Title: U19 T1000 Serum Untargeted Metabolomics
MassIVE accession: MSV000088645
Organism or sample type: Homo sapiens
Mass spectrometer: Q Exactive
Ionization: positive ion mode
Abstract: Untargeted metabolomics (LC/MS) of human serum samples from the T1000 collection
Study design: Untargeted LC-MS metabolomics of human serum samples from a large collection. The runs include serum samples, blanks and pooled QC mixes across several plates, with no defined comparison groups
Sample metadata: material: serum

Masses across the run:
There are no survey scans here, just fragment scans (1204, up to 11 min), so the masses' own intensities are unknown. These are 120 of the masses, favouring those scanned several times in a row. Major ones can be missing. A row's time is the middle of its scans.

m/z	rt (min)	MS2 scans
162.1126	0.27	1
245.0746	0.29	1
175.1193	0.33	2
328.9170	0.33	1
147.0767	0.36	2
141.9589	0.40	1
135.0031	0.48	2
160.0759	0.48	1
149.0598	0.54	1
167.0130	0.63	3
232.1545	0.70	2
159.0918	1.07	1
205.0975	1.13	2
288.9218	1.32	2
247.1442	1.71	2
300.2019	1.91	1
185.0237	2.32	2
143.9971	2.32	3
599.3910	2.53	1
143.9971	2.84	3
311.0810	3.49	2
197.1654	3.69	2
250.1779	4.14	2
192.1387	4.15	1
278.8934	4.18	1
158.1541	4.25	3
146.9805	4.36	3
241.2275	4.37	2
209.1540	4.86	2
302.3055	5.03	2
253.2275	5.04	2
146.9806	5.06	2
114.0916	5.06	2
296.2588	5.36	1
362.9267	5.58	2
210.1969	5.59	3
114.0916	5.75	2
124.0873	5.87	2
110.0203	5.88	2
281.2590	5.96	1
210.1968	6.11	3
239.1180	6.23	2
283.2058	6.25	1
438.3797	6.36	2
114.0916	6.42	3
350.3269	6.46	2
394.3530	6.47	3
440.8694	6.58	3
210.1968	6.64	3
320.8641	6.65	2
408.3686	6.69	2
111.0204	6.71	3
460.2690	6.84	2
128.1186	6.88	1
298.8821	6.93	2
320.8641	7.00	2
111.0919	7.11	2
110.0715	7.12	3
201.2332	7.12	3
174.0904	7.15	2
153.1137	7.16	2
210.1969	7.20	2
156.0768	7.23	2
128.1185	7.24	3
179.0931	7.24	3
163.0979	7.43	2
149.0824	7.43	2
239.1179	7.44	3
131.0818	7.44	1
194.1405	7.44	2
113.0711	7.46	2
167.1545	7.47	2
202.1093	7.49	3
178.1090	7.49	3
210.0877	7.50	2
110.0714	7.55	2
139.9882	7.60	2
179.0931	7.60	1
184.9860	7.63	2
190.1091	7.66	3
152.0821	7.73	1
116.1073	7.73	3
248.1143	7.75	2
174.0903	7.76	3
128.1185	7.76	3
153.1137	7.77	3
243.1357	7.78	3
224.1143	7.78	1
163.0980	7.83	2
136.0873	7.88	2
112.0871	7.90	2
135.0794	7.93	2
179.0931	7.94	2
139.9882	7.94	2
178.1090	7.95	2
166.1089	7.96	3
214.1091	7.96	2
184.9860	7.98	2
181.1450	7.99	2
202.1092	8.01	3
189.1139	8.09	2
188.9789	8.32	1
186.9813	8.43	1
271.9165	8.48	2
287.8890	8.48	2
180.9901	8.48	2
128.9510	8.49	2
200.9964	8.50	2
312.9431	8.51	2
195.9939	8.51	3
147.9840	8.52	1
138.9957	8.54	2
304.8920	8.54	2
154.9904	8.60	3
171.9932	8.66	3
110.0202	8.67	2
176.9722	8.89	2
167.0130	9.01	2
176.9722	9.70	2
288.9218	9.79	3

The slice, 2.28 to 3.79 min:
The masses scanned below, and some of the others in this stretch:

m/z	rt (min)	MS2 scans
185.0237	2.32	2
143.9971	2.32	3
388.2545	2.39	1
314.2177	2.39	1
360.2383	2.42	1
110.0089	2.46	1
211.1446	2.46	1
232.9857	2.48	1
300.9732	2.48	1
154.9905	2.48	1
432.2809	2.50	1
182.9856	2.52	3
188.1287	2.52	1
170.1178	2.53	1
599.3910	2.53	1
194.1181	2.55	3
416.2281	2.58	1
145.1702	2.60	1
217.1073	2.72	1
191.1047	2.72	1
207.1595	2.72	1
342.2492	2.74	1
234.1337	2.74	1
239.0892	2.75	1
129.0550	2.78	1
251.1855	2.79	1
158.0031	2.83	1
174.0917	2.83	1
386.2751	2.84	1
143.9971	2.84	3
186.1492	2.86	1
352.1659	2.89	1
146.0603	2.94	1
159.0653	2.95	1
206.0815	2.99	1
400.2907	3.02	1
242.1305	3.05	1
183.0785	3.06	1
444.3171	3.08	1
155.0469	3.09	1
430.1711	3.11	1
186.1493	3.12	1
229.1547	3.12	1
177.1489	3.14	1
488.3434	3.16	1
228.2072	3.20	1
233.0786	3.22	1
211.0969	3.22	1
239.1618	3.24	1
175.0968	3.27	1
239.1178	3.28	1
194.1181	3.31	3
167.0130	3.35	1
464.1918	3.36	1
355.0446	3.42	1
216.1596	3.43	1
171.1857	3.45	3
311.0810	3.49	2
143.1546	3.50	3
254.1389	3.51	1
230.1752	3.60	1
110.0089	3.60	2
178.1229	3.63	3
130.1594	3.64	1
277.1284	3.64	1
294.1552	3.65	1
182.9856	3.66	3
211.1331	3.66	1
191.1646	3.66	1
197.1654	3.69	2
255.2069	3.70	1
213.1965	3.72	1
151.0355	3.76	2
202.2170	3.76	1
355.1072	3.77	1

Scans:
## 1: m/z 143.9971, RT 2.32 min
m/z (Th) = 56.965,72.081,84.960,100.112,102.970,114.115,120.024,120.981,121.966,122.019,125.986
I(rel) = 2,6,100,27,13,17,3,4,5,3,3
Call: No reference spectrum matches. No formula scored well.

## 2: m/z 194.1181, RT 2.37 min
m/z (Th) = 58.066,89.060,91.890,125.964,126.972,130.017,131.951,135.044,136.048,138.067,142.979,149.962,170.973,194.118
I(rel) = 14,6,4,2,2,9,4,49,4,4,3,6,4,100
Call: Tentative composition C11H16NO2+. Confidence 0.66.
Fragment ions:
m/z 58.066 C3H8N+
m/z 135.044 C8H7O2+ loss of C3H9N
m/z 194.118 precursor
Chance of each structure for C11H16NO2 [M]+:
(3-carboxyphenyl)methyl-trimethylazanium, C[N+](C)(C)Cc1cccc(C(=O)O)c1, p=39%
(4-carboxyphenyl)methyl-trimethylazanium, C[N+](C)(C)Cc1ccc(C(=O)O)cc1, p=5%
not listed, p=56%

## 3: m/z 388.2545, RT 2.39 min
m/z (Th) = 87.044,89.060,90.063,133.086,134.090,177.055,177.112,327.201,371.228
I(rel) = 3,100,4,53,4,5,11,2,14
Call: Likely Octaethylene glycol, OCCOCCOCCOCCOCCOCCOCCOCCO (C16H34O9, [M+NH4]+). Confidence 0.89.
Fragment ions:
m/z 89.060 C4H9O2+
m/z 133.086 C6H13O3+
m/z 177.055 C10H9O3+
m/z 177.112 C8H17O4+
m/z 371.228 C16H35O9+ loss of NH3
Chance of each structure for C16H34O9 [M+NH4]+:
Octaethylene glycol, OCCOCCOCCOCCOCCOCCOCCOCCO, p=89%
not listed, p=11%

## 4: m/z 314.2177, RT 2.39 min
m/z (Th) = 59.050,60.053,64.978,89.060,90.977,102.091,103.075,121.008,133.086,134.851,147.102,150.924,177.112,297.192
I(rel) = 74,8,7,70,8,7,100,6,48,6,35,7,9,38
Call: Likely hexaethylene glycol monomethyl ether, COCCOCCOCCOCCOCCOCCO (C13H28O7, [M+NH4]+). Confidence 0.77.
Fragment ions:
m/z 59.050 C3H7O+
m/z 89.060 C4H9O2+
m/z 103.075 C5H11O2+
m/z 133.086 C6H13O3+
m/z 147.102 C7H15O3+
m/z 297.192 C13H29O7+ loss of NH3
Chance of each structure for C13H28O7 [M+NH4]+:
hexaethylene glycol monomethyl ether, COCCOCCOCCOCCOCCOCCO, p=77%
not listed, p=23%

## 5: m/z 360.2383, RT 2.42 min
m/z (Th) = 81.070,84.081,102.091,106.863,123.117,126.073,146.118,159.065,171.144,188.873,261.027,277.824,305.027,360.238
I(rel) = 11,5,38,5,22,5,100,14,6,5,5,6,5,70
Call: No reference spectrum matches. Formula candidates: C18H34NO6+, score 0.51. Under C18H34NO6+: peaks explained: 159.065 C7H11O4+, 146.118 C7H16NO2+, 123.117 C9H15+, 102.091 C5H12NO+, 84.081 C5H10N+, 81.070 C6H9+.

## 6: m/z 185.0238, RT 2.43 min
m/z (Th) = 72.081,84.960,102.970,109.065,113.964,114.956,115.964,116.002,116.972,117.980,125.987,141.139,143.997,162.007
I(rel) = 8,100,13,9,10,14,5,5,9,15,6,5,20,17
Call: Likely inorganic or metal-containing ion. Confidence 0.80.

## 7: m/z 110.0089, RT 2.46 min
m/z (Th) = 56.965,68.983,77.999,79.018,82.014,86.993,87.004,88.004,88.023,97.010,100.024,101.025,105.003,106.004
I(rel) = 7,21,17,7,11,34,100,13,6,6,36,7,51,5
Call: Probably not a sample metabolite as such: magnesium adduct ion, MgC3H4NO2+. Confidence 0.94.

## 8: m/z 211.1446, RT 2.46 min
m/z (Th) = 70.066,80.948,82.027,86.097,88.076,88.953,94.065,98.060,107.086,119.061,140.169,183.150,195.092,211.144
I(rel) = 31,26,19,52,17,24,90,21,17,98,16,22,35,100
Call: Likely formula C11H18N2O2 ([M+H]+, ion C11H19N2O2+). Confidence 0.93. Likely class: Carboxylic acids and derivatives.
Fragment ions:
m/z 70.066 C4H8N+
m/z 86.097 C5H12N+
m/z 88.076 C4H10NO+
m/z 94.065 C6H8N+
m/z 98.060 C5H8NO+
m/z 107.086 C8H11+
m/z 183.150 C10H19N2O+ loss of CO
m/z 211.144 precursor

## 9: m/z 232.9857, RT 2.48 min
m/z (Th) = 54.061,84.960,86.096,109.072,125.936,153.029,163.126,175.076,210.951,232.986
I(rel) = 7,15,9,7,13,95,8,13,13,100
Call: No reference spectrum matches. No formula scored well. Precursor loses SO3 to 153.029.

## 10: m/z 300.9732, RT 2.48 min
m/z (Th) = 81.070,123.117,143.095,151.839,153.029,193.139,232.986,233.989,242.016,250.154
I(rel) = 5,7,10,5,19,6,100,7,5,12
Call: Likely inorganic or metal-containing ion. This scan alone may not settle the call. Confidence 0.78.

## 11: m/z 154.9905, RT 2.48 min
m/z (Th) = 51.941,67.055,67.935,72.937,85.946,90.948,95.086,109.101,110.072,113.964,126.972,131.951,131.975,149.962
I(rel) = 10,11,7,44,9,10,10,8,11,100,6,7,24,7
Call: Likely inorganic or metal-containing ion. Confidence 0.80.

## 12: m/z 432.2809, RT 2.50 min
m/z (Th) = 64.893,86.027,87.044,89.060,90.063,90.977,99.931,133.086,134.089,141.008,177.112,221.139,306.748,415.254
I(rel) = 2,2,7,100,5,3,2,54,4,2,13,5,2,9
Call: Likely Nonaethylene glycol, OCCOCCOCCOCCOCCOCCOCCOCCOCCO (C18H38O10, [M+NH4]+). Confidence 0.87.
Fragment ions:
m/z 87.044 C4H7O2+
m/z 89.060 C4H9O2+
m/z 133.086 C6H13O3+
m/z 177.112 C8H17O4+
m/z 221.139 C10H21O5+
m/z 415.254 C18H39O10+ loss of NH3
Chance of each structure for C18H38O10 [M+NH4]+:
Nonaethylene glycol, OCCOCCOCCOCCOCCOCCOCCOCCOCCO, p=87%
not listed, p=13%

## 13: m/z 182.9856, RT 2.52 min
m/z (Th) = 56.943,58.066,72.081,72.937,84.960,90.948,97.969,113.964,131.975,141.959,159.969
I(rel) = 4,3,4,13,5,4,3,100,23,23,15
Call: Likely inorganic or metal-containing ion. Confidence 0.80.

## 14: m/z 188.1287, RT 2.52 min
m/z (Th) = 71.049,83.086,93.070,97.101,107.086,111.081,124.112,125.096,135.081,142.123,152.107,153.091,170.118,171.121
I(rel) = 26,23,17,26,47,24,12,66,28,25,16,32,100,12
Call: Tentatively 9-amino-9-oxononanoic acid, NC(=O)CCCCCCCC(=O)O (C9H17NO3, [M+H]+). Confidence 0.51.
Fragment ions:
m/z 71.049 C4H7O+
m/z 83.086 C6H11+
m/z 93.070 C7H9+
m/z 97.101 C7H13+ loss of C2H5NO3
m/z 107.086 C8H11+
m/z 111.081 C7H11O+ loss of C2H7NO2
m/z 124.112 C8H14N+ loss of CH2O2 + H2O
m/z 125.096 C8H13O+ loss of CH5NO2
m/z 135.081 C9H11O+ loss of 2 H2O + NH3
m/z 142.123 C8H16NO+ loss of CH2O2
m/z 152.107 C9H14NO+ loss of 2 H2O
m/z 153.091 C9H13O2+ loss of H2O + NH3
m/z 170.118 C9H16NO2+ loss of H2O
Chance of each structure for C9H17NO3 [M+H]+:
9-amino-9-oxononanoic acid, NC(=O)CCCCCCCC(=O)O, p=51%
8-amino-7-oxononanoic acid, CC(N)C(=O)CCCCCC(=O)O, p=7%
8-amino-2-methyl-8-oxooctanoic acid, CC(CCCCCC(N)=O)C(=O)O, p=5%
not listed, p=37%

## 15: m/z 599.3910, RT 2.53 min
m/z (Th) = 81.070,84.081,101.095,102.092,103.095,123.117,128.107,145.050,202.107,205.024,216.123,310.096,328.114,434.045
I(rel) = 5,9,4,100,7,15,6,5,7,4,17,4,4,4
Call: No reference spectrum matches. No formula scored well. Low-mass fragments fit 128.107 C7H14NO+, 123.117 C9H15+, 102.092 C5H12NO+, 84.081 C5H10N+.

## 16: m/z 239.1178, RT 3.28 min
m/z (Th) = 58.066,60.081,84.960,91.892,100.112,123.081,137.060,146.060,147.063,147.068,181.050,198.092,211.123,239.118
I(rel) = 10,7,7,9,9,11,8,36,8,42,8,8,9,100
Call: Likely formula C15H14N2O ([M+H]+, ion C15H15N2O+). This scan alone may not settle the call. Confidence 0.83.
Fragment ions:
m/z 58.066 C3H8N+
m/z 123.081 C8H11O+
m/z 146.060 C9H8NO+ loss of C6H7N
m/z 147.068 C9H9NO+•
m/z 198.092 C13H12NO+ loss of C2H3N
m/z 211.123 C14H15N2+ loss of CO
m/z 239.118 precursor
Chance of each structure for C15H14N2O [M+H]+:
Semaxanib, Cc1cc(C)c(C=C2C(O)=Nc3ccccc32)[nH]1, p=11%
not listed, p=89%

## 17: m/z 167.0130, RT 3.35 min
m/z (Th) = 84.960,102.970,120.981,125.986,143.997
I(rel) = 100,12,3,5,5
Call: Likely inorganic or metal-containing ion. Confidence 0.80.

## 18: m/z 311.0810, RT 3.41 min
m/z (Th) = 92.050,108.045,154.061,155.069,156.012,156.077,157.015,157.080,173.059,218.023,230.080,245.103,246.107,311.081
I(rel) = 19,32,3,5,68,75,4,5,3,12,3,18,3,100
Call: Putatively Sulfadimethoxine (C12H14N4O4S, [M+H]+): COc1cc(NS(=O)(=O)c2ccc(N)cc2)nc(OC)n1 Could also be Sulfadoxine (COc1ncnc(NS(=O)(=O)c2ccc(N)cc2)c1OC).
Fragment ions:
m/z 92.050 C6H6N+
m/z 108.045 C6H6NO+
m/z 154.061 C6H8N3O2+
m/z 156.012 C6H6NO2S+
m/z 156.077 C6H10N3O2+
m/z 218.023 C6H8N3O4S+ loss of C6H7N
m/z 245.103 C12H13N4O2+ loss of H2O2S
m/z 311.081 precursor

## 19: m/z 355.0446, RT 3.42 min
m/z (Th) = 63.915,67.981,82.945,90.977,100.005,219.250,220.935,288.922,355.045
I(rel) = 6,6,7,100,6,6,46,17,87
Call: Elutes with scan 18, and the two masses fit one molecule, C12H14N4O4S, as [M+H]+ there and [M+2Na-H]+ here. Without that clue: Likely inorganic or metal-containing ion. Confidence 0.80.

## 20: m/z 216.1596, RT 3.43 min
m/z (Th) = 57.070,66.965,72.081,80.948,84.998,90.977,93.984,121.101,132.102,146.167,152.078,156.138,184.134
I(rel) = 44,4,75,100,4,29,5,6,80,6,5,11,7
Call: Likely formula C11H21NO3 ([M+H]+, ion C11H22NO3+). Confidence 0.98.
Fragment ions:
m/z 57.070 C4H9+
m/z 72.081 C4H10N+
m/z 121.101 C9H13+
m/z 132.102 C6H14NO2+ loss of C5H8O
m/z 156.138 C9H18NO+ loss of C2H4O2
m/z 184.134 C10H18NO2+ loss of CH4O

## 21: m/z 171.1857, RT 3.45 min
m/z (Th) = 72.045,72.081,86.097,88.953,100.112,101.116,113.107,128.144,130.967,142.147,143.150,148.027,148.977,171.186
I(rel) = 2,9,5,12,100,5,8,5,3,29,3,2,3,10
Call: Likely formula C10H22N2 ([M+H]+, ion C10H23N2+). Confidence 0.89.
Fragment ions:
m/z 72.081 C4H10N+ loss of C6H13N
m/z 86.097 C5H12N+ loss of C5H11N
m/z 100.112 C6H14N+ loss of C4H9N
m/z 113.107 C6H13N2+ loss of C4H10
m/z 128.144 C8H18N+ loss of C2H5N
m/z 171.186 precursor
Chance of each structure for C10H22N2 [M+H]+:
N,N,N',N'-tetraethylethene-1,2-diamine, CCN(C=CN(CC)CC)CC, p=17%
not listed, p=83%

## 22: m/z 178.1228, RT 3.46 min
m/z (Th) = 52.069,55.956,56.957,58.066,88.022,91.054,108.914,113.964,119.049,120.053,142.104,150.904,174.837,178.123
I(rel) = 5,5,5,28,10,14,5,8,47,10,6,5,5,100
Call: Ion formula C11H16NO+; adduct and structure open. This scan alone may not settle the call. Confidence 0.98.
Fragment ions:
m/z 58.066 C3H8N+
m/z 91.054 C7H7+ loss of C4H9NO
m/z 119.049 C8H7O+ loss of C3H9N
m/z 178.123 precursor

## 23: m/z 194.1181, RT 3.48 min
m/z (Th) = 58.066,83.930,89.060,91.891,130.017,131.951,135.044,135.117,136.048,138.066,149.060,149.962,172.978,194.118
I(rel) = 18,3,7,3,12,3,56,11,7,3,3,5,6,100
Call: Tentative composition C11H16NO2+. Confidence 0.62.
Fragment ions:
m/z 58.066 C3H8N+
m/z 135.044 C8H7O2+ loss of C3H9N
m/z 135.117 C10H15+ loss of CHNO2
m/z 149.060 C9H9O2+ loss of C2H7N
m/z 194.118 precursor
Chance of each structure:
(3-carboxyphenyl)methyl-trimethylazanium, C[N+](C)(C)Cc1cccc(C(=O)O)c1 as [M]+, p=34%
(4-carboxyphenyl)methyl-trimethylazanium, C[N+](C)(C)Cc1ccc(C(=O)O)cc1 as [M]+, p=12%
1,3-Benzodioxolylbutanamine, CCC(N)Cc1ccc2c(c1)OCO2 as [M+H]+, p=5%
not listed, p=49%

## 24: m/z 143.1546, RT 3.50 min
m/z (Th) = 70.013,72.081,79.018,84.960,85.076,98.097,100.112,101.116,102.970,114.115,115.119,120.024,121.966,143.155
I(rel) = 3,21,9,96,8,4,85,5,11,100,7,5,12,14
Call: Likely formula C8H18N2 ([M+H]+, ion C8H19N2+). Confidence 0.75.
Fragment ions:
m/z 72.081 C4H10N+ loss of C4H9N
m/z 85.076 C4H9N2+ loss of C4H10
m/z 100.112 C6H14N+ loss of C2H5N
m/z 143.155 precursor

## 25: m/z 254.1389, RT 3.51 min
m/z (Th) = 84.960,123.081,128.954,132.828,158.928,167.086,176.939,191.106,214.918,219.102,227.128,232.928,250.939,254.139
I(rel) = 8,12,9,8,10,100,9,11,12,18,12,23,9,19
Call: Tentative composition C13H20NO4+.

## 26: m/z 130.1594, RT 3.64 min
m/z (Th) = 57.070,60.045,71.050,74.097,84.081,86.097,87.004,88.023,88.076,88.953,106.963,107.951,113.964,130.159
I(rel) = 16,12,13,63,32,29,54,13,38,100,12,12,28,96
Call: Tentative composition C8H20N+. This scan alone may not settle the call. Much of the strong signal is not assigned to this ion.

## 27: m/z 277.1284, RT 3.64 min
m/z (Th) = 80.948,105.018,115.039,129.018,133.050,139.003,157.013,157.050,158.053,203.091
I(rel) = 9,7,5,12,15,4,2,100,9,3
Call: [M+H]+, C12H20O7, CCOC(=O)CC(O)(CC(=O)OCC)C(=O)OCC, Triethyl citrate [level 2].
Fragment ions:
m/z 105.018 C3H5O4+
m/z 115.039 C5H7O3+
m/z 129.018 C5H5O4+
m/z 133.050 C5H9O4+
m/z 157.050 C7H9O4+
m/z 203.091 C9H15O5+ loss of C3H6O2

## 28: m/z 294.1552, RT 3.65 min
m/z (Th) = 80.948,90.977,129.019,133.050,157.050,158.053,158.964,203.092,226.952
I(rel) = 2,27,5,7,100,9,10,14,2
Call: Elutes with scan 27, and together they fit one molecule, C12H20O7, as [M+H]+ there and [M+NH4]+ here. Likely Triethyl citrate, CCOC(=O)CC(O)(CC(=O)OCC)C(=O)OCC (C12H20O7, [M+NH4]+). Confidence 0.89. Likely class: Carboxylic acids and derivatives.
Fragment ions:
m/z 129.019 C5H5O4+
m/z 133.050 C5H9O4+
m/z 157.050 C7H9O4+
m/z 203.092 C9H15O5+ loss of C3H9NO2
Chance of each structure for C12H20O7 [M+NH4]+:
Triethyl citrate, CCOC(=O)CC(O)(CC(=O)OCC)C(=O)OCC, p=89%
not listed, p=11%

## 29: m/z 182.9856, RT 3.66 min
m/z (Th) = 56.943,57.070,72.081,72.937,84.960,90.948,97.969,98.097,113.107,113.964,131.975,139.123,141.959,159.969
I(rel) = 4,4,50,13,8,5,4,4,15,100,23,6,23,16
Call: Probably not a sample metabolite as such: iron adduct ion, FeC5H7N2O2+. Confidence 0.82.

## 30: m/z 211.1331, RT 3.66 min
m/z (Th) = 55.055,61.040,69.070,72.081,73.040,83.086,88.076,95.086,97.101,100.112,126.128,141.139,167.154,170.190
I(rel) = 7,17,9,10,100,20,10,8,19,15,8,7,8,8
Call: Ion formula C12H19O3+; adduct and structure open. This scan alone may not settle the call. Much of the strong signal is not assigned to this ion.

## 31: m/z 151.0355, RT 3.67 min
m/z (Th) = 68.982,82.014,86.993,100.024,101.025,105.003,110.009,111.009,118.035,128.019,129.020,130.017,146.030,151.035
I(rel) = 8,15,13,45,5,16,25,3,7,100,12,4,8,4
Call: Probably not a sample metabolite as such: magnesium adduct ion, MgC5H7N2O2+. Confidence 0.79.

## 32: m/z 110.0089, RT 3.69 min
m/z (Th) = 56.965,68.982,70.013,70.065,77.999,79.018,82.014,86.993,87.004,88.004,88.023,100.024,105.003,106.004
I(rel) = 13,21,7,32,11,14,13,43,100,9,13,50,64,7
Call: Probably not a sample metabolite as such: magnesium adduct ion, MgC3H4NO2+. Confidence 0.78.

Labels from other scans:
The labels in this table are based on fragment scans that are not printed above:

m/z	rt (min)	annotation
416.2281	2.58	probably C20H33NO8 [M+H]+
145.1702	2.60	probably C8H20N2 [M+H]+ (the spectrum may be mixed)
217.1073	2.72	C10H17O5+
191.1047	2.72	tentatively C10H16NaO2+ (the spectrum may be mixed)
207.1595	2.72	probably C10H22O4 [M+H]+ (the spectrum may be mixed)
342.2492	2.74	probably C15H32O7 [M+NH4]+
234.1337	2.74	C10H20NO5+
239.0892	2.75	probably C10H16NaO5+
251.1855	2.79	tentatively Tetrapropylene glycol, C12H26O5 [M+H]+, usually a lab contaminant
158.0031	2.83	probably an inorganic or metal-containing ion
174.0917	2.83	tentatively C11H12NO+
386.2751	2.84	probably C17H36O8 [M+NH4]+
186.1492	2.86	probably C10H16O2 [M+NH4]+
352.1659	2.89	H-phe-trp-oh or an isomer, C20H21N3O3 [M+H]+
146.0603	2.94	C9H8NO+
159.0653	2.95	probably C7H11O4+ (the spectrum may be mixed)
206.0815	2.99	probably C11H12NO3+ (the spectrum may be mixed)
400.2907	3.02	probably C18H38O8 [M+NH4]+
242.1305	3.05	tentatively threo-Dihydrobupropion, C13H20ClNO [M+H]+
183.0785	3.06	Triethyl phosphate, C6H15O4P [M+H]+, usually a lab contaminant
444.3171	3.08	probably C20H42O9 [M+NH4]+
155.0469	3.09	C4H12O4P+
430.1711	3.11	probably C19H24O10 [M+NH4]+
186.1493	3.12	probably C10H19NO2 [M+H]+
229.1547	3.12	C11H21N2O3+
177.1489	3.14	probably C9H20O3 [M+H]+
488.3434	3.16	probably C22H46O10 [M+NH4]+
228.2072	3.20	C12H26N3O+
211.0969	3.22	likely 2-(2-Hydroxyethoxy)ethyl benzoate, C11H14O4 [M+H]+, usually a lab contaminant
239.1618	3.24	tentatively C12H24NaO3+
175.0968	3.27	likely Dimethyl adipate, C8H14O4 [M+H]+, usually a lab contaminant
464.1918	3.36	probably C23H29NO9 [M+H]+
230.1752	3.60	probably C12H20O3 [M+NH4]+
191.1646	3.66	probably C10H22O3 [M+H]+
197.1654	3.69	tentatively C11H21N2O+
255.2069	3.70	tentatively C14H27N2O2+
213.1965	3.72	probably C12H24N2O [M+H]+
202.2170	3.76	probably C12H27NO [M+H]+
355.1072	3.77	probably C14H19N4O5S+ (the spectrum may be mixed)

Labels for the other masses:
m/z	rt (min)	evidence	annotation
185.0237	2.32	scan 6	probably an inorganic or metal-containing ion
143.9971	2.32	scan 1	no label
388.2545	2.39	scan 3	likely Octaethylene glycol, C16H34O9 [M+NH4]+, usually a lab contaminant
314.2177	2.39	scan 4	likely hexaethylene glycol monomethyl ether, C13H28O7 [M+NH4]+, usually a lab contaminant
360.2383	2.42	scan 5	no label
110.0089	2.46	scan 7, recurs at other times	probably a magnesium adduct ion (perhaps background, or a peak's tail)
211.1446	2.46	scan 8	probably C11H18N2O2 [M+H]+
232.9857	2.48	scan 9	no label
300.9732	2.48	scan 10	probably an inorganic or metal-containing ion
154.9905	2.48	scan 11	probably an inorganic or metal-containing ion
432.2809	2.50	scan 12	likely Nonaethylene glycol, C18H38O10 [M+NH4]+, usually a lab contaminant
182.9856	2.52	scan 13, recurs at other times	probably an inorganic or metal-containing ion (perhaps background, or a peak's tail)
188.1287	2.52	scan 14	tentatively 9-amino-9-oxononanoic acid, C9H17NO3 [M+H]+
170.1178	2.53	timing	probably [M+H-H2O]+ of the molecule that gives 188.1287 (tentatively 9-amino-9-oxononanoic acid)
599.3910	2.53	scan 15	no label
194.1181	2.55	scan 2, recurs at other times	tentatively C11H16NO2+ (perhaps background, or a peak's tail)
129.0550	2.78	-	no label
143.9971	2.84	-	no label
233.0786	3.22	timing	probably [M+Na]+ of the molecule that gives 211.0969 (likely 2-(2-Hydroxyethoxy)ethyl benzoate), usually a lab contaminant
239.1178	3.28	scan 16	probably C15H14N2O [M+H]+
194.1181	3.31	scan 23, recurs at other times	tentatively C11H16NO2+ (perhaps background, or a peak's tail)
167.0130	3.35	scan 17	probably an inorganic or metal-containing ion
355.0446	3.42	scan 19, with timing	probably [M+2Na-H]+ of the molecule that gives 311.0810 (putatively Sulfadimethoxine or an isomer), often an added standard
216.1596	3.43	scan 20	probably C11H21NO3 [M+H]+
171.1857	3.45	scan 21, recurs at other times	probably C10H22N2 [M+H]+ (perhaps background, or a peak's tail)
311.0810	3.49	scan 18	putatively Sulfadimethoxine or an isomer, C12H14N4O4S [M+H]+, often an added standard
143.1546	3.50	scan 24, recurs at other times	probably C8H18N2 [M+H]+ (perhaps background, or a peak's tail)
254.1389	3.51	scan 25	tentatively C13H20NO4+
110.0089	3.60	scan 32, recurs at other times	probably a magnesium adduct ion (perhaps background, or a peak's tail)
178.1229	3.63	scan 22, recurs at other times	probably C11H16NO+ (perhaps background, or a peak's tail)
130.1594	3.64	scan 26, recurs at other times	tentatively C8H20N+ (the spectrum may be mixed) (perhaps background, or a peak's tail)
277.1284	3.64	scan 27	putatively Triethyl citrate, C12H20O7 [M+H]+, usually a lab contaminant
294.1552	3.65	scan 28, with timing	probably [M+NH4]+ of the molecule that gives 277.1284 (putatively Triethyl citrate), usually a lab contaminant
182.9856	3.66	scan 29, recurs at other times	probably an iron adduct ion (perhaps background, or a peak's tail)
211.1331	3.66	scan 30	probably C12H19O3+ (the spectrum may be mixed)
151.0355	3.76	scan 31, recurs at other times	probably a magnesium adduct ion (perhaps background, or a peak's tail)

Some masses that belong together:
- At 2.52 min, 2 masses probably come from one molecule, tentatively 9-amino-9-oxononanoic acid (C9H17NO3): 188.1287 [M+H]+ and 170.1178 [M+H-H2O]+.
- At 3.22 min, 2 masses probably come from one molecule, likely 2-(2-Hydroxyethoxy)ethyl benzoate (C11H14O4), usually a lab contaminant: 211.0969 [M+H]+ and 233.0786 [M+Na]+.
- At 3.49 min, 2 masses probably come from one molecule, putatively Sulfadimethoxine or an isomer (C12H14N4O4S), often an added standard: 311.0810 [M+H]+ and 355.0446 [M+2Na-H]+.
- At 3.64 min, 2 masses probably come from one molecule, putatively Triethyl citrate (C12H20O7), usually a lab contaminant: 277.1284 [M+H]+ and 294.1552 [M+NH4]+.